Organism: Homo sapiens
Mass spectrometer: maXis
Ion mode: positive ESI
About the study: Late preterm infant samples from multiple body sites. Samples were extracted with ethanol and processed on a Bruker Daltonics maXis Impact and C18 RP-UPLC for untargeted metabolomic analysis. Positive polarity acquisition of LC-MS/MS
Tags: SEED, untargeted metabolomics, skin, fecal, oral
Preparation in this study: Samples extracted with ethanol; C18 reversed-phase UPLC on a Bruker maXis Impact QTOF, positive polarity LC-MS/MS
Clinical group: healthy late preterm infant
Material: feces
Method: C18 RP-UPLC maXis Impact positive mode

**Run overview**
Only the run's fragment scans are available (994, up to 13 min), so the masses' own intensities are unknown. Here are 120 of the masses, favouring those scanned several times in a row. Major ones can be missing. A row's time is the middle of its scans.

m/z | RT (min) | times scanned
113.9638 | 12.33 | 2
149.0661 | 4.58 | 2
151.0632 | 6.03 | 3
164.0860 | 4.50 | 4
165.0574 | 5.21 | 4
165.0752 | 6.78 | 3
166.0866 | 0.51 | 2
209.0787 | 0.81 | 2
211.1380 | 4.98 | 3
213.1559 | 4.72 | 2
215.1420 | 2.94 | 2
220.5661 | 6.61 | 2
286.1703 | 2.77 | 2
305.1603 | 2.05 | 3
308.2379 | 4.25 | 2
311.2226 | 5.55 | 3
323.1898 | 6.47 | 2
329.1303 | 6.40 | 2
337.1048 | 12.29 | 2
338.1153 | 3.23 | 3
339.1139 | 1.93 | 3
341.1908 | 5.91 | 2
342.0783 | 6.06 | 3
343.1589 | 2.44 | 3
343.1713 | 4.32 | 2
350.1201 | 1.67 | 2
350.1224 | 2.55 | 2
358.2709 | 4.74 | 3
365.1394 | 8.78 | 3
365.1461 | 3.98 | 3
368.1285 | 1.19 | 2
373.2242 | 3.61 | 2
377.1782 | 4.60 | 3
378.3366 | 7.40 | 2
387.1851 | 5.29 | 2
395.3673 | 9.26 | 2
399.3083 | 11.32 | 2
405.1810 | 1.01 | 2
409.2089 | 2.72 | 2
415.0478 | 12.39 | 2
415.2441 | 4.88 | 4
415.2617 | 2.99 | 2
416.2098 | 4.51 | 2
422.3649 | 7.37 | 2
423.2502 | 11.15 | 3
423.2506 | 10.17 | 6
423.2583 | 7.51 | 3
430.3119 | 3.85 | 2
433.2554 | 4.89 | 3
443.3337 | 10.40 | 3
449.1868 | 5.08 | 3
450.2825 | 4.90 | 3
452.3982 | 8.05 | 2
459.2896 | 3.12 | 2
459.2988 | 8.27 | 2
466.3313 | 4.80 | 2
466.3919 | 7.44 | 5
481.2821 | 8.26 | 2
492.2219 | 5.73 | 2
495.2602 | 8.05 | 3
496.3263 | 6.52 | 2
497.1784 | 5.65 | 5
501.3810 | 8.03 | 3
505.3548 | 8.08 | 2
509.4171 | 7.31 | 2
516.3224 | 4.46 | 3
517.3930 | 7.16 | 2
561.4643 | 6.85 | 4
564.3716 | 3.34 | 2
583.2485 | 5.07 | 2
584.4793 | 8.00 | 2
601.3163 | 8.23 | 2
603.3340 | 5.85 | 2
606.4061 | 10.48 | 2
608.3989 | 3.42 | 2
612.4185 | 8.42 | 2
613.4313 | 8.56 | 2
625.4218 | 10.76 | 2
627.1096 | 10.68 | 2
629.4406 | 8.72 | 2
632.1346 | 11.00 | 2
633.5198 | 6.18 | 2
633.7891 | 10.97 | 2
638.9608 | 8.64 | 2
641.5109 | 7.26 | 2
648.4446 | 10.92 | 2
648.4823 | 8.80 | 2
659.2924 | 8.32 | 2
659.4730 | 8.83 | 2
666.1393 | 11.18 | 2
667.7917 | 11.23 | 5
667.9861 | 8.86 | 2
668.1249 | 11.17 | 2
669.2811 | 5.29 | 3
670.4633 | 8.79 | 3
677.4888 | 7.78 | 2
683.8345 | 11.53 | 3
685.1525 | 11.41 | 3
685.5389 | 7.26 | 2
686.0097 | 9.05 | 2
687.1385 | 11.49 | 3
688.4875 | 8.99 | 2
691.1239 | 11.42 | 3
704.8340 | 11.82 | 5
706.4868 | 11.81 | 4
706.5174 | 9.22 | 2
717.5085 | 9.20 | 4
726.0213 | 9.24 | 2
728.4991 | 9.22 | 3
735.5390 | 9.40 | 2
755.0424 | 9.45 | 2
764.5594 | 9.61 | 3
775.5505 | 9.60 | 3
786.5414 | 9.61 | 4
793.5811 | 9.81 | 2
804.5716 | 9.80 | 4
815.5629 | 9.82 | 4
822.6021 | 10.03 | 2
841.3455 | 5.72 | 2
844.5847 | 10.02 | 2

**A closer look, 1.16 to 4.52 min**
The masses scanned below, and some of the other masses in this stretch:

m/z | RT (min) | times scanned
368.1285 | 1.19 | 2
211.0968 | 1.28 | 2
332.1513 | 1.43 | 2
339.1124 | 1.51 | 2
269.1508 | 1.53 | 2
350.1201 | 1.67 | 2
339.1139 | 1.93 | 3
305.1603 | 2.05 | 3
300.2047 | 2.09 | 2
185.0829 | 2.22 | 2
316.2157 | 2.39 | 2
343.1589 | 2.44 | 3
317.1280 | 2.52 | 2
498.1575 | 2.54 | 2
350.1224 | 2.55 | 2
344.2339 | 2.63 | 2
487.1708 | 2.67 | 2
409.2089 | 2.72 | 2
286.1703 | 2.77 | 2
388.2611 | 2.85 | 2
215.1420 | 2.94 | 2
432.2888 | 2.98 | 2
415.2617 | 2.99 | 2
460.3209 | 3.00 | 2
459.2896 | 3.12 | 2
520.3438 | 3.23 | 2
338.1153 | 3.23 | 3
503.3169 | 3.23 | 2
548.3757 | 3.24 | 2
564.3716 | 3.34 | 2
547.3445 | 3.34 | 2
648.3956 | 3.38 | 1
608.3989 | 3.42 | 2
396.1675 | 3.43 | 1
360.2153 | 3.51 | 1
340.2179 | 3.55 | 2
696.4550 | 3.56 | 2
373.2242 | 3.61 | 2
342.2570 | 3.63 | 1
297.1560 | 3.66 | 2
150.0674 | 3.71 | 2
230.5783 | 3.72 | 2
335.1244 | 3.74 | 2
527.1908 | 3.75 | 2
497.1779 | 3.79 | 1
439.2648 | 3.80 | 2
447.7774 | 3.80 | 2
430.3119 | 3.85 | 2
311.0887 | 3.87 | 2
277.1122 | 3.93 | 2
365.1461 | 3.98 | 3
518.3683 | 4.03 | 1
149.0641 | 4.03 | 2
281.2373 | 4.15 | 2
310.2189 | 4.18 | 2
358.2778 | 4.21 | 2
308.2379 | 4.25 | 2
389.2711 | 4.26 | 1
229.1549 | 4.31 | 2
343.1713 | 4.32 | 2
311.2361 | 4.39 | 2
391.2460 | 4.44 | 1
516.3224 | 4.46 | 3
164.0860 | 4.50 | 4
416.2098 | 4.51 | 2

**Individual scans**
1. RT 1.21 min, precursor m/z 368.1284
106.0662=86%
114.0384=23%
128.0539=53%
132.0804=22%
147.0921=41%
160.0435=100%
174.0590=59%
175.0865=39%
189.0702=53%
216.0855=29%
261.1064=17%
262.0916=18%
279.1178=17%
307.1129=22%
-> Ion C16H22N3O5S+, likely [M+H]+ of C16H21N3O5S; structure open. Likely class: Carboxylic acids and derivatives.
Annotated peaks:
  m/z 106.0662 C7H8N+
  m/z 114.0384 C5H8NS+
  m/z 128.0539 C6H10NS+
  m/z 132.0804 C9H10N+
  m/z 147.0921 C9H11N2+
  m/z 160.0435 C6H10NO2S+
  m/z 174.0590 C7H12NO2S+
  m/z 175.0865 C10H11N2O+
  m/z 261.1064 C14H17N2OS+
  m/z 262.0916 C14H16NO2S+
  m/z 279.1178 C14H19N2O2S+ (C2H3NO3 lost)
  m/z 307.1129 C15H19N2O3S+ (CH3NO2 lost)
Structure candidates for C16H21N3O5S [M+H]+, most likely first:
  CC1(C)SC(C(NC(=O)C(N)c2ccccc2)C(=O)O)NC1C(=O)O: 0.48
  other: 0.52

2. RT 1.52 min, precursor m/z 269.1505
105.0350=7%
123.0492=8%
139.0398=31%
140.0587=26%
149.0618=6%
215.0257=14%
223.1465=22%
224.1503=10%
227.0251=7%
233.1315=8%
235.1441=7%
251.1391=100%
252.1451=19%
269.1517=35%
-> Formula C13H20N2O4 ([M+H]+), rings plus double bonds: 5. No structure assigned.
Annotated peaks:
  m/z 105.0350 C7H5O+
  m/z 139.0398 C7H7O3+
  m/z 149.0618 C9H9O2+
  m/z 223.1465 C12H19N2O2+ (CH2O2 lost)
  m/z 233.1315 C13H17N2O2+ (2 H2O lost)
  m/z 251.1391 C13H19N2O3+ (H2O lost)
  m/z 269.1517 C13H21N2O4+ (precursor)

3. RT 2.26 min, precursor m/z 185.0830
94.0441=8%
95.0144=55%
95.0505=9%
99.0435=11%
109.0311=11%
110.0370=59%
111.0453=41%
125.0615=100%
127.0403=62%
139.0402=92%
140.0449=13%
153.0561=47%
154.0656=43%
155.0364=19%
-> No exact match. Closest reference: 1,2,3-trimethoxybenzene, COc1cccc(OC)c1OC ([M+H]+ 169.0859), shifted by +15.9949 (+O). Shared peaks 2, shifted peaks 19. Likely C9H12O4, observed as [M+H]+. Treat the relationship as a lead only.
Annotated peaks:
  m/z 95.0144 C5H3O2+ (C4H10O2 lost)
  m/z 95.0505 C6H7O+ (C3H6O3 lost)
  m/z 111.0453 C6H7O2+ (C3H6O2 lost)
  m/z 125.0615 C7H9O2+ (C2H4O2 lost)
  m/z 127.0403 C6H7O3+ (C3H6O lost)
  m/z 139.0402 C7H7O3+ (C2H6O lost)

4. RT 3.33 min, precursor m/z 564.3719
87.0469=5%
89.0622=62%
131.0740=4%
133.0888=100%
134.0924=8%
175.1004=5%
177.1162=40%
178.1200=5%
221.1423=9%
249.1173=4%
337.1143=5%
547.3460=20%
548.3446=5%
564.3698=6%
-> Ion formula probably C28H54NO10+. The call may need more than this one scan.
Annotated peaks:
  m/z 337.1143 C13H21O10+
  m/z 547.3460 C28H51O10+ (NH3 lost)
  m/z 548.3446 C27H50NO10+ (CH4 lost)
  m/z 564.3698 C28H54NO10+ (precursor)

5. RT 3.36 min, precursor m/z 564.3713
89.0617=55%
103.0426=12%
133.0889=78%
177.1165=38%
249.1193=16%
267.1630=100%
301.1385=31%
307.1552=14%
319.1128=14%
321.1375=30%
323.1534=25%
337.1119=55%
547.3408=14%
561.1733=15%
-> Mass differences fit NH3 to 547.3408. Low-mass fragments fit 89.0617 C4H9O2+. Commonly read as 89.0617 (polyethylene glycol unit), though other structures fit.

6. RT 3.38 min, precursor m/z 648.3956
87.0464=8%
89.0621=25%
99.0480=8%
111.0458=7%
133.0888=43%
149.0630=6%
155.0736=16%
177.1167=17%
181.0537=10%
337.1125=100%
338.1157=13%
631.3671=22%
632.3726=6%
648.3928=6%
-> Mass differences fit NH3 to 631.3671. Low-mass fragments fit 111.0458 C6H7O2+.

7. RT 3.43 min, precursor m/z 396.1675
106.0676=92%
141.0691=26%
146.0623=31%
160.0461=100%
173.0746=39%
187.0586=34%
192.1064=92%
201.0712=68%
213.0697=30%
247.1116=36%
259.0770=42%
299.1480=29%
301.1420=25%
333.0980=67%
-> No annotation.

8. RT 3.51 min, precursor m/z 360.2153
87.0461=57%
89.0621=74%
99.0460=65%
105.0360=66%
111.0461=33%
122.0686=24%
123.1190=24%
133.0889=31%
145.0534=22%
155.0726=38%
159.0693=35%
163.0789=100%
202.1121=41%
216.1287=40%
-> Low-mass fragments fit 123.1190 C9H15+, 111.0461 C6H7O2+, 99.0460 C5H7O2+, 87.0461 C4H7O2+.

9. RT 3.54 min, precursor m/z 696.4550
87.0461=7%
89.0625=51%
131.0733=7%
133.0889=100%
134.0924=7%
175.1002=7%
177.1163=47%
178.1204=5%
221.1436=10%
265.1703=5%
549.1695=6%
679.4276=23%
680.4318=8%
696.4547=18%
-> Mass differences fit NH3 to 679.4276. Low-mass fragments fit 87.0461 C4H7O2+.

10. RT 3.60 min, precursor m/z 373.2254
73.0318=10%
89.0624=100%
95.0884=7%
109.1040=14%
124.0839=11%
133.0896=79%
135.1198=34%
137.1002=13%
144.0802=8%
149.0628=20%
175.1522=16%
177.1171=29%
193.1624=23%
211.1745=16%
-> Ion formula probably C19H33O7+. Much of the strong signal is not assigned to this ion.

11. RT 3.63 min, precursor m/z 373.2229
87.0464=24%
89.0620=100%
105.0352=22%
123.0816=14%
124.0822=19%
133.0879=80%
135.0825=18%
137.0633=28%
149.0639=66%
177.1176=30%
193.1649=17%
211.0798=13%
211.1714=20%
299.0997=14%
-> Composition C19H33O7+; not identified further. A better scan would help confirm this. Much of the strong signal is not assigned to this ion.

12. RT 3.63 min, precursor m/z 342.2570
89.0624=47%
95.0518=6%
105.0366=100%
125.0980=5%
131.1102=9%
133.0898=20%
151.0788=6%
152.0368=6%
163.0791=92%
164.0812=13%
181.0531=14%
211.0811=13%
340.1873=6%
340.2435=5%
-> Low-mass fragments fit 125.0980 C8H13O+.

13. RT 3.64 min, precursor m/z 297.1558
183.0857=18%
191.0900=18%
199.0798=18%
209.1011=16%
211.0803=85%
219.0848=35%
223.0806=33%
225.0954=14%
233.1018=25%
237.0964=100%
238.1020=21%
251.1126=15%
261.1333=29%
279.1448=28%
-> Reads as metal adduct ion.

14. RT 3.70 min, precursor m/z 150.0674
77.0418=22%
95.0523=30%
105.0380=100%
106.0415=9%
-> Ion C7H8N3O+, likely [M+H]+ of C7H7N3O; structure open. Much of the strong signal is not assigned to this ion.

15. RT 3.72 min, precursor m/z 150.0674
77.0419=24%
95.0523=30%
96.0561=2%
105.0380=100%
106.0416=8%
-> Ion C7H8N3O+, likely [M+H]+ of C7H7N3O; structure open. Much of the strong signal is not assigned to this ion.

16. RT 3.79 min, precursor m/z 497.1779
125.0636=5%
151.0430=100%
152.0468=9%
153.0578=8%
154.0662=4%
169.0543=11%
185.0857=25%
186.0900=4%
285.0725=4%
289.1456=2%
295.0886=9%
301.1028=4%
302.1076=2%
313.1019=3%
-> Ranked ion formulas (unconfirmed): C22H29N2O11+, score 0.09.

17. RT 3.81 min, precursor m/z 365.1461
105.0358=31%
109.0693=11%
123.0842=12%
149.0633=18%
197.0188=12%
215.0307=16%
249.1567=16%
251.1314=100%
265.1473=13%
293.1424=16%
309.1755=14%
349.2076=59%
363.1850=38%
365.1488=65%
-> No confident match or formula.

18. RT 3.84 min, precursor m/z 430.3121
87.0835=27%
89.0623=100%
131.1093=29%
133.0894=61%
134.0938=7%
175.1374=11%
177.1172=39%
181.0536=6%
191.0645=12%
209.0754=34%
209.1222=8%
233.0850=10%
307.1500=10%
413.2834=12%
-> Mass differences fit NH3 to 413.2834.

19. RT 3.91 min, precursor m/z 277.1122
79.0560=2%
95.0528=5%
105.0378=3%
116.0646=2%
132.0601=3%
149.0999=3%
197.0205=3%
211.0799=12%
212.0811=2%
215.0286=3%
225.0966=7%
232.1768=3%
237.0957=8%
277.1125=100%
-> Low-mass fragments fit 79.0560 C6H7+.

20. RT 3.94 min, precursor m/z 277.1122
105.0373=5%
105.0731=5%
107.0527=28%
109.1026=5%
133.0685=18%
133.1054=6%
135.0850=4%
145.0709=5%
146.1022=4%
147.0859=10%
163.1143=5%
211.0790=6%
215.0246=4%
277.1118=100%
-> Mass differences fit C5H8O4 to 145.0709. Low-mass fragments fit 109.1026 C8H13+. Ranked ion formulas (unconfirmed): C13H17N4OS+, score 0.21.

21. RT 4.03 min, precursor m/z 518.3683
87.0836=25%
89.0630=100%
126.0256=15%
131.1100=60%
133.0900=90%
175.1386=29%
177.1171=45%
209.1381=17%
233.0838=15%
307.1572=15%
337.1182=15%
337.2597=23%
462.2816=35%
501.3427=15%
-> Mass differences fit NH3 to 501.3427.

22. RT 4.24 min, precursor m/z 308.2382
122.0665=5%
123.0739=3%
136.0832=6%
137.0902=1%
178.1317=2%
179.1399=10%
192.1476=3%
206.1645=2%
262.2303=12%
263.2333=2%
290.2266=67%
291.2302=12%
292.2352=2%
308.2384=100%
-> Mass differences fit H2O to 290.2266, CH2O2 to 262.2303.

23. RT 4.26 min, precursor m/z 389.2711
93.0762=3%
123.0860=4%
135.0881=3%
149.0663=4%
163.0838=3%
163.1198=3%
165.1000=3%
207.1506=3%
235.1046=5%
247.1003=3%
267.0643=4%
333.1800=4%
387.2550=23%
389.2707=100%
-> Ion formula probably C24H37O4+. A better scan would help confirm this.

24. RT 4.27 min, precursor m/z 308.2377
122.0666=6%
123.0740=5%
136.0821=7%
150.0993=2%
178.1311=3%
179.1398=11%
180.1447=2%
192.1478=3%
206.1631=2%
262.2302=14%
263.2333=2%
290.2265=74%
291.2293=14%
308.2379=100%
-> Mass differences fit H2O to 290.2265, CH2O2 to 262.2302.

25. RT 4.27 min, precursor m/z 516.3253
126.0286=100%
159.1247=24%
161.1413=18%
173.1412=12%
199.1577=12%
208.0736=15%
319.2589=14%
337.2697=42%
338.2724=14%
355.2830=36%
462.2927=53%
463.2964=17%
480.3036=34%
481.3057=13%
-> Mass differences fit 2 H2O to 480.3036, 3 H2O to 462.2927. Low-mass fragments fit 161.1413 C6H17N4O+.

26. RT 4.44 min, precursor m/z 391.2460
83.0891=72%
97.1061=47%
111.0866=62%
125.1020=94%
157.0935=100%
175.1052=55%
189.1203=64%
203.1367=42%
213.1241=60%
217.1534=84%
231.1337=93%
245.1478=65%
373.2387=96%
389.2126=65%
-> Ion formula probably C21H36NaO5+. This ion alone may not settle the call. Much of the strong signal is not assigned to this ion.

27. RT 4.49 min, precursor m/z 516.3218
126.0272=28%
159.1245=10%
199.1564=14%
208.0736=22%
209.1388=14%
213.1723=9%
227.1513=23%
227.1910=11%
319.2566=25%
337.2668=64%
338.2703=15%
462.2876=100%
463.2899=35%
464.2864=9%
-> Mass differences fit 3 H2O to 462.2876.

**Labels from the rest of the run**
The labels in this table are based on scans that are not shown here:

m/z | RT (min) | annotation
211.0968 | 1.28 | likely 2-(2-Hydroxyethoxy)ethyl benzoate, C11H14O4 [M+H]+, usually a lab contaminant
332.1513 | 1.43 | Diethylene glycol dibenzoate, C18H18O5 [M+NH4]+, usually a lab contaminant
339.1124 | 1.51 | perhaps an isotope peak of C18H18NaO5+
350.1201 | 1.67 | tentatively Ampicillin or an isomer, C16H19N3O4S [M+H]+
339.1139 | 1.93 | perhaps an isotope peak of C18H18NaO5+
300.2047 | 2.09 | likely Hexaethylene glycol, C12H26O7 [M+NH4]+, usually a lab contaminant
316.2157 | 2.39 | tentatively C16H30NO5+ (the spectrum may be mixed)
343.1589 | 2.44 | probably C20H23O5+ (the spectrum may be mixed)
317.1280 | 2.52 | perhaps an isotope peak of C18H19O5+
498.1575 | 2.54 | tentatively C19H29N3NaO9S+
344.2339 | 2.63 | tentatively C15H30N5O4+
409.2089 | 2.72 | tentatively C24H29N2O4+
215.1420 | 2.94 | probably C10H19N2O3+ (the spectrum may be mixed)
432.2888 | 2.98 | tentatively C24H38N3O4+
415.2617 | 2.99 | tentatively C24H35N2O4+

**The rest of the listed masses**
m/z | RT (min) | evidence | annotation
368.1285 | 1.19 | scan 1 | probably C16H21N3O5S [M+H]+
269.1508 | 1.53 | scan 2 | probably C13H20N2O4 [M+H]+
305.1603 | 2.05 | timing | probably [M+Na]+ of the molecule that gives 300.2047 (likely Hexaethylene glycol), usually a lab contaminant
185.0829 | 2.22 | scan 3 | probably C9H12O4 [M+H]+
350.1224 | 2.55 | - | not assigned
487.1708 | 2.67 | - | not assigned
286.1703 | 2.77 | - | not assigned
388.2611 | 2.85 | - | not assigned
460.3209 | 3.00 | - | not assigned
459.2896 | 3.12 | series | probably a PEG-type polymer or detergent, one of a series 44.026 Da apart in neutral mass
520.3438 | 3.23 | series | probably a PEG-type polymer or detergent, one of a series 44.026 Da apart in neutral mass
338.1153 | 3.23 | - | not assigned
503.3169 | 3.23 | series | probably a PEG-type polymer or detergent, one of a series 44.026 Da apart in neutral mass
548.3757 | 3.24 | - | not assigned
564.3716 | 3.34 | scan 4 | tentatively C28H54NO10+, in a PEG-type series, so probably a contaminant
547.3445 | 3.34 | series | probably a PEG-type polymer or detergent, one of a series 44.026 Da apart in neutral mass
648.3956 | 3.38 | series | probably a PEG-type polymer or detergent, one of a series 44.026 Da apart in neutral mass
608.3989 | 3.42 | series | probably a PEG-type polymer or detergent, one of a series 44.026 Da apart in neutral mass
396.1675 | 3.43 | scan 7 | not assigned
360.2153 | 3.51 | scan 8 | not assigned
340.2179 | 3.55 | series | probably a PEG-type polymer or detergent, one of a series 44.026 Da apart in neutral mass
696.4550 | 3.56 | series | probably a PEG-type polymer or detergent, one of a series 44.026 Da apart in neutral mass
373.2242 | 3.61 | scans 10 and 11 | tentatively C19H33O7+ (the spectrum may be mixed)
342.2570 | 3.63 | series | probably a PEG-type polymer or detergent, one of a series 44.026 Da apart in neutral mass
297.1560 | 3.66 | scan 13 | probably a metal adduct ion
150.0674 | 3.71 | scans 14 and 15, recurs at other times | probably C7H7N3O [M+H]+ (the spectrum may be mixed) (perhaps background, or a peak's tail)
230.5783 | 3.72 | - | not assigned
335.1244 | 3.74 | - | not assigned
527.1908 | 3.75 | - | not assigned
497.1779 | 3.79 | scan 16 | not assigned
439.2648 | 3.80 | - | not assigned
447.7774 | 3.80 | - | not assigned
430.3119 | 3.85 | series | probably a PEG-type polymer or detergent, one of a series 44.026 Da apart in neutral mass
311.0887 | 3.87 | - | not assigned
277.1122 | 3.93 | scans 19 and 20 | not assigned
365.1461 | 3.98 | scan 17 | not assigned
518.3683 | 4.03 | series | probably a PEG-type polymer or detergent, one of a series 44.026 Da apart in neutral mass
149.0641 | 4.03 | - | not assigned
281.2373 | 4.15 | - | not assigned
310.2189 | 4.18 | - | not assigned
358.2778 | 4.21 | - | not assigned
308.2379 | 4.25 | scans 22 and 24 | not assigned
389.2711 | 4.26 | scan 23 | tentatively C24H37O4+
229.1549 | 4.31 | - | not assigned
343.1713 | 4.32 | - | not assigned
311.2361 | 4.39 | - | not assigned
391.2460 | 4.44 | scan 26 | tentatively C21H36NaO5+ (the spectrum may be mixed)
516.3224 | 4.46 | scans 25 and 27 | not assigned
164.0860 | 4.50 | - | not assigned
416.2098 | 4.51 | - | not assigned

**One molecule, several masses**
- At 2.09 min, 2 masses probably come from one molecule, likely Hexaethylene glycol (C12H26O7), usually a lab contaminant: 300.2047 [M+NH4]+ and 305.1603 [M+Na]+.